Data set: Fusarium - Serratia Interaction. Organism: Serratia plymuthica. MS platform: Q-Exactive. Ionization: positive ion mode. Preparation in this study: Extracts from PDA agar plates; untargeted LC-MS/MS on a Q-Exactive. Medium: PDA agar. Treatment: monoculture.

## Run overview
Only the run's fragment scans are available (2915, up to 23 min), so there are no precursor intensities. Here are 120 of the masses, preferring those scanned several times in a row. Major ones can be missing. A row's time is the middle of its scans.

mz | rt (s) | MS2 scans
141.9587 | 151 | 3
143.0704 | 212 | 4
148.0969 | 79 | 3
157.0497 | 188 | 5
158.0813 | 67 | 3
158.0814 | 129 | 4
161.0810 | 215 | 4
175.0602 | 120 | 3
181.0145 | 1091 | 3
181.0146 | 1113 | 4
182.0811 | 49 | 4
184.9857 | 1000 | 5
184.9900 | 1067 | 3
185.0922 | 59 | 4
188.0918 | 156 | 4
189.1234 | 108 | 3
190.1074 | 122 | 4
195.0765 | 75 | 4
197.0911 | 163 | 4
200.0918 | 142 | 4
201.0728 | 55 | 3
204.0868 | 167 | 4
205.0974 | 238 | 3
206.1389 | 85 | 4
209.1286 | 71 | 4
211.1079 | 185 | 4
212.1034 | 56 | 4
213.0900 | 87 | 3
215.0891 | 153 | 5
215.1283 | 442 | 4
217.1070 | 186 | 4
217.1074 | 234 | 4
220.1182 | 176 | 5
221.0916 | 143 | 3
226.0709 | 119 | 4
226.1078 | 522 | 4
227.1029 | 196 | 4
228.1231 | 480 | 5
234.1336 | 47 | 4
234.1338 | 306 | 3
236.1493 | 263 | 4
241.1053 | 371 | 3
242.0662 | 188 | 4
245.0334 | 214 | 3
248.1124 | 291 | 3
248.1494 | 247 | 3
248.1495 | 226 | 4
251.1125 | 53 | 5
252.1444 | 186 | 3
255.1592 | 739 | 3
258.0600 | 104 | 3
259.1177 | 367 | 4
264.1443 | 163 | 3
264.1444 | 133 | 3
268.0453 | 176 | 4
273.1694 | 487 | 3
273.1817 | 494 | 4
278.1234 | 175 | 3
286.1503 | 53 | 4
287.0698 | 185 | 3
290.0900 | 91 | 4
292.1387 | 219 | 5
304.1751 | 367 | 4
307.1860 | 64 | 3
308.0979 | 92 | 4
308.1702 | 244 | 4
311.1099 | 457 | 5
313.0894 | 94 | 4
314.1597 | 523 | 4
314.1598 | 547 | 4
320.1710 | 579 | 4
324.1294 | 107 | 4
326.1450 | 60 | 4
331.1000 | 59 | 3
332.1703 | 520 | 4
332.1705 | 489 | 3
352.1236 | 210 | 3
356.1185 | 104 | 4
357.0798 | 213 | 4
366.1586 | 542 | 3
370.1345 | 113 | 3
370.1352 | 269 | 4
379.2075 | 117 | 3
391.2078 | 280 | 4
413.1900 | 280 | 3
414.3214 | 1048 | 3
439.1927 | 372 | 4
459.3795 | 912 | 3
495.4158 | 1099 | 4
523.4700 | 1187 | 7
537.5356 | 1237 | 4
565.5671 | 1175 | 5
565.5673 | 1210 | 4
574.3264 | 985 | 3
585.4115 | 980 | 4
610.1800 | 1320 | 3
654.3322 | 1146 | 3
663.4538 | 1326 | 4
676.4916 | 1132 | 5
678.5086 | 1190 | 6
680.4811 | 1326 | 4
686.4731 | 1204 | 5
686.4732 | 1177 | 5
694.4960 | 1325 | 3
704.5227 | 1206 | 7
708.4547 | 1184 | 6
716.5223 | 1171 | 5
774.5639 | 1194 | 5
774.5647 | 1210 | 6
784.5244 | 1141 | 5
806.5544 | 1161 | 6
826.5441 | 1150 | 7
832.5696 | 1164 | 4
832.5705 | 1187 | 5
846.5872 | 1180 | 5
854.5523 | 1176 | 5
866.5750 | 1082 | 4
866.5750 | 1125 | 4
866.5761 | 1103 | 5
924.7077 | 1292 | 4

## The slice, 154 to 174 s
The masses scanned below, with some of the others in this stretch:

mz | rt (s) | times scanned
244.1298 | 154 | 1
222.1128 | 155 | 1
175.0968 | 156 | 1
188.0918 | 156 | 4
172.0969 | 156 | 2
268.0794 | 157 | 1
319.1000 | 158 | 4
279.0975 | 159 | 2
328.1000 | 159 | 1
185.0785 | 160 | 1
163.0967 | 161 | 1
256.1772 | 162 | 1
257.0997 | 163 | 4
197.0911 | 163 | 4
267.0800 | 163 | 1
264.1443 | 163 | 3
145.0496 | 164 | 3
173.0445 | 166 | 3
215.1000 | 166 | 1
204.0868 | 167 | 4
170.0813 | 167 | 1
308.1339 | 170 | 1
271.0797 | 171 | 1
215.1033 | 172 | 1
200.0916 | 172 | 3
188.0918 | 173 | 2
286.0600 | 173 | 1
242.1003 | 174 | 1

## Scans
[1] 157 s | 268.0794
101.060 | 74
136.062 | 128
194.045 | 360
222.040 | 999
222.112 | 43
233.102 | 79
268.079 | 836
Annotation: Best ion formula, uncertain: C10H15NNaO6+. This ion alone may not settle the call.

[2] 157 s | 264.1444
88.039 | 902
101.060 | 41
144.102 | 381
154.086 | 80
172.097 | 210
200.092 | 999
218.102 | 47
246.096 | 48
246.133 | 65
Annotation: Likely formula C11H21NO6 ([M+H]+, ion C11H22NO6+).
Peaks: 88.039 C3H6NO2+; 101.060 C5H9O2+; 144.102 C7H14NO2+; 154.086 C8H12NO2+; 172.097 C8H14NO3+ (loss of C3H8O3); 200.092 C9H14NO4+; 218.102 C9H16NO5+ (loss of C2H6O); 246.133 C11H20NO5+ (loss of H2O)

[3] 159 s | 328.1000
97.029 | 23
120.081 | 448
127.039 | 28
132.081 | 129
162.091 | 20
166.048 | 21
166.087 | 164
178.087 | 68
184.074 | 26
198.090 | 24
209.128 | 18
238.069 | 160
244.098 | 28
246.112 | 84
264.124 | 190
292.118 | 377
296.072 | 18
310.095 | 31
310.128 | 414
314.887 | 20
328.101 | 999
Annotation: Fragments with one fitting formula: 132.081 C9H10N+, 127.039 C6H7O3+, 120.081 C8H10N+, 97.029 C5H5O2+.

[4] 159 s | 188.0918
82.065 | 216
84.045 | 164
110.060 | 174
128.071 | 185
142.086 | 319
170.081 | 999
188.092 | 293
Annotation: Likely formula C8H13NO4 ([M+H]+, ion C8H14NO4+).
Peaks: 82.065 C5H8N+; 84.045 C4H6NO+; 110.060 C6H8NO+ (loss of C2H6O3); 128.071 C6H10NO2+ (loss of C2H4O2); 142.086 C7H12NO2+ (loss of CH2O2); 170.081 C8H12NO3+ (loss of H2O); 188.092 C8H14NO4+ (precursor)

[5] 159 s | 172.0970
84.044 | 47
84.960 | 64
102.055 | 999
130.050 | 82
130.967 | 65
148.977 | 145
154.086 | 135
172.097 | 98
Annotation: The ion is C8H14NO3+. Class: Carboxylic acids and derivatives.
Peaks: 84.044 C4H6NO+ (loss of C4H8O2); 102.055 C4H8NO2+ (loss of C4H6O); 130.050 C5H8NO3+ (loss of C3H6); 154.086 C8H12NO2+ (loss of H2O); 172.097 C8H14NO3+ (precursor)

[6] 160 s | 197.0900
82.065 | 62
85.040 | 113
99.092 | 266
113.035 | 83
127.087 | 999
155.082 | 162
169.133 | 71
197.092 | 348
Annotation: Likely formula C9H12N2O3 ([M+H]+, ion C9H13N2O3+).
Peaks: 82.065 C5H8N+; 85.040 C3H5N2O+; 99.092 C5H11N2+ (loss of C4H2O3); 113.035 C4H5N2O2+ (loss of C5H8O); 127.087 C6H11N2O+ (loss of C3H2O2); 155.082 C7H11N2O2+ (loss of C2H2O); 197.092 C9H13N2O3+ (precursor)

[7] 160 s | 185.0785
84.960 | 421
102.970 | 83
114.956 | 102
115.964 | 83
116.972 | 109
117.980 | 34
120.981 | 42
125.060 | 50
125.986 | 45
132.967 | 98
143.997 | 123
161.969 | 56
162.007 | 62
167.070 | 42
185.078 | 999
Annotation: The ion is C7H14NaO4+. This ion alone may not settle the call.

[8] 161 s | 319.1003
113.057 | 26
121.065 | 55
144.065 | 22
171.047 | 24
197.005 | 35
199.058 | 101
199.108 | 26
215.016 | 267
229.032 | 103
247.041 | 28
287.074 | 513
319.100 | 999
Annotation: Likely formula C11H20O9 ([M+Na]+, ion C11H20NaO9+).
Peaks: 113.057 C4H10NaO2+; 121.065 C8H9O+; 199.058 C7H12NaO5+; 215.016 C6H8NaO7+; 229.032 C7H10NaO7+ (loss of C4H10O2); 247.041 C7H12NaO8+ (loss of C4H8O); 287.074 C10H16NaO8+ (loss of CH4O); 319.100 C11H20NaO9+ (precursor)

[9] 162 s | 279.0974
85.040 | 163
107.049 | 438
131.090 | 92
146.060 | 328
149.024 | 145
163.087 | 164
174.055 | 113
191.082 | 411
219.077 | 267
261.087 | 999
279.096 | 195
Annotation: Likely formula C13H14N2O5 ([M+H]+, ion C13H15N2O5+). Class: Carboxylic acids and derivatives.
Peaks: 85.040 C3H5N2O+; 107.049 C7H7O+; 146.060 C9H8NO+; 149.024 C8H5O3+; 163.087 C9H11N2O+; 174.055 C10H8NO2+; 191.082 C10H11N2O2+ (loss of C3H4O3); 219.077 C11H11N2O3+ (loss of C2H4O2); 261.087 C13H13N2O4+ (loss of H2O); 279.096 C13H15N2O5+ (precursor)
Structure candidates for C13H14N2O5 [M+H]+, most likely first: O=C(O)CC1NC(=O)C(Cc2ccc(O)cc2)NC1=O (in silico) 19%; none of these 81%

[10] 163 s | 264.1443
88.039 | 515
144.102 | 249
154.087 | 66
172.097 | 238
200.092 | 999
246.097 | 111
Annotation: Likely formula C11H21NO6 ([M+H]+, ion C11H22NO6+).
Peaks: 88.039 C3H6NO2+; 144.102 C7H14NO2+; 154.087 C8H12NO2+; 172.097 C8H14NO3+ (loss of C3H8O3); 200.092 C9H14NO4+

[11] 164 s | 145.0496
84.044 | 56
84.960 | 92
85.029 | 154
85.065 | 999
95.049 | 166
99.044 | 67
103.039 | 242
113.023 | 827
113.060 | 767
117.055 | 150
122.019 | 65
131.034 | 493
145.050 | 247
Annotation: The ion is C6H9O4+.
Peaks: 85.029 C4H5O2+ (loss of C2H4O2); 99.044 C5H7O2+ (loss of CH2O2); 103.039 C4H7O3+ (loss of C2H2O); 113.023 C5H5O3+ (loss of CH4O); 117.055 C5H9O3+ (loss of CO); 131.034 C5H7O4+ (loss of CH2); 145.050 C6H9O4+ (precursor)

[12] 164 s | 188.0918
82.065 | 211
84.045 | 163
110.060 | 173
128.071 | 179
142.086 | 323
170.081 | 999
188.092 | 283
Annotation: Likely formula C8H13NO4 ([M+H]+, ion C8H14NO4+).
Peaks: 82.065 C5H8N+; 84.045 C4H6NO+; 110.060 C6H8NO+ (loss of C2H6O3); 128.071 C6H10NO2+ (loss of C2H4O2); 142.086 C7H12NO2+ (loss of CH2O2); 170.081 C8H12NO3+ (loss of H2O); 188.092 C8H14NO4+ (precursor)

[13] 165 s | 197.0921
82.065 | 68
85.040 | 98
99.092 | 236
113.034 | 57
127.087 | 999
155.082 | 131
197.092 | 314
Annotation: The ion is C9H13N2O3+.
Peaks: 82.065 C5H8N+; 85.040 C3H5N2O+; 99.092 C5H11N2+ (loss of C4H2O3); 113.034 C4H5N2O2+ (loss of C5H8O); 127.087 C6H11N2O+ (loss of C3H2O2); 155.082 C7H11N2O2+ (loss of C2H2O); 197.092 C9H13N2O3+ (precursor)

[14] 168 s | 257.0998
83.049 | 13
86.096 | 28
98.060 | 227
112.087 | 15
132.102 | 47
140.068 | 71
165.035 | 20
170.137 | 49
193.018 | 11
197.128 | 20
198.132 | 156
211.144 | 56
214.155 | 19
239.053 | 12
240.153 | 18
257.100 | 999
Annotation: Fragments with one fitting formula: 112.087 C5H10N3+, 98.060 C5H8NO+, 86.096 C5H12N+, 83.049 C5H7O+.

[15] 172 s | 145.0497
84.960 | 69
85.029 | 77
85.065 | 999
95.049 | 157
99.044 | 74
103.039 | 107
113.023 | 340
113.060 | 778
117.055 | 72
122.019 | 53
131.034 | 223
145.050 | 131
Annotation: The ion is C6H9O4+.
Peaks: 85.029 C4H5O2+ (loss of C2H4O2); 99.044 C5H7O2+ (loss of CH2O2); 103.039 C4H7O3+ (loss of C2H2O); 113.023 C5H5O3+ (loss of CH4O); 117.055 C5H9O3+ (loss of CO); 131.034 C5H7O4+ (loss of CH2); 145.050 C6H9O4+ (precursor)

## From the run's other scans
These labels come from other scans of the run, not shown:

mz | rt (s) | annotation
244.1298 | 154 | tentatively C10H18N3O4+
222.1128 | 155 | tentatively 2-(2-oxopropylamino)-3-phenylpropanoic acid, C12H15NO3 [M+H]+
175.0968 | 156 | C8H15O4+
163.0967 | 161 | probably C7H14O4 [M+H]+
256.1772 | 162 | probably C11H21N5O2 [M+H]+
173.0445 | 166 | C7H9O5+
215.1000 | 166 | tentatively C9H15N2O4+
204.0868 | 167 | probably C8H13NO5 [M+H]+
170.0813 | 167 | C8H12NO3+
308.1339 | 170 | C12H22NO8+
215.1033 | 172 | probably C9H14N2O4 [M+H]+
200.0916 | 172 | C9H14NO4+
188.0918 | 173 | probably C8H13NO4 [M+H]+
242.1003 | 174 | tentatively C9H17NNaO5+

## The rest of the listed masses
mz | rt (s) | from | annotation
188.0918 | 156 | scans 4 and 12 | probably C8H13NO4 [M+H]+
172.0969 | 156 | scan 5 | C8H14NO3+
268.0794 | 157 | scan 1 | tentatively C10H15NNaO6+
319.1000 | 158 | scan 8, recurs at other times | probably C11H20O9 [M+Na]+ (perhaps background, or a peak's tail)
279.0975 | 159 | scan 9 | probably C13H14N2O5 [M+H]+
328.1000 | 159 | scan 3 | no label
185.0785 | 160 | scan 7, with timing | probably [M+Na]+ of the molecule that gives 163.0967 (C7H14O4)
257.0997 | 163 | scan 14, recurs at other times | no label (perhaps background, or a peak's tail)
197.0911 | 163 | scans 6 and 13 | probably C9H12N2O3 [M+H]+
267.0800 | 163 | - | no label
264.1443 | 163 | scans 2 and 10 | probably C11H21NO6 [M+H]+
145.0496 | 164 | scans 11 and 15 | C6H9O4+
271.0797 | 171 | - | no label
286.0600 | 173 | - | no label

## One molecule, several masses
- At 161 s, 2 masses probably come from one molecule, C7H14O4: 163.0967 [M+H]+ and 185.0785 [M+Na]+.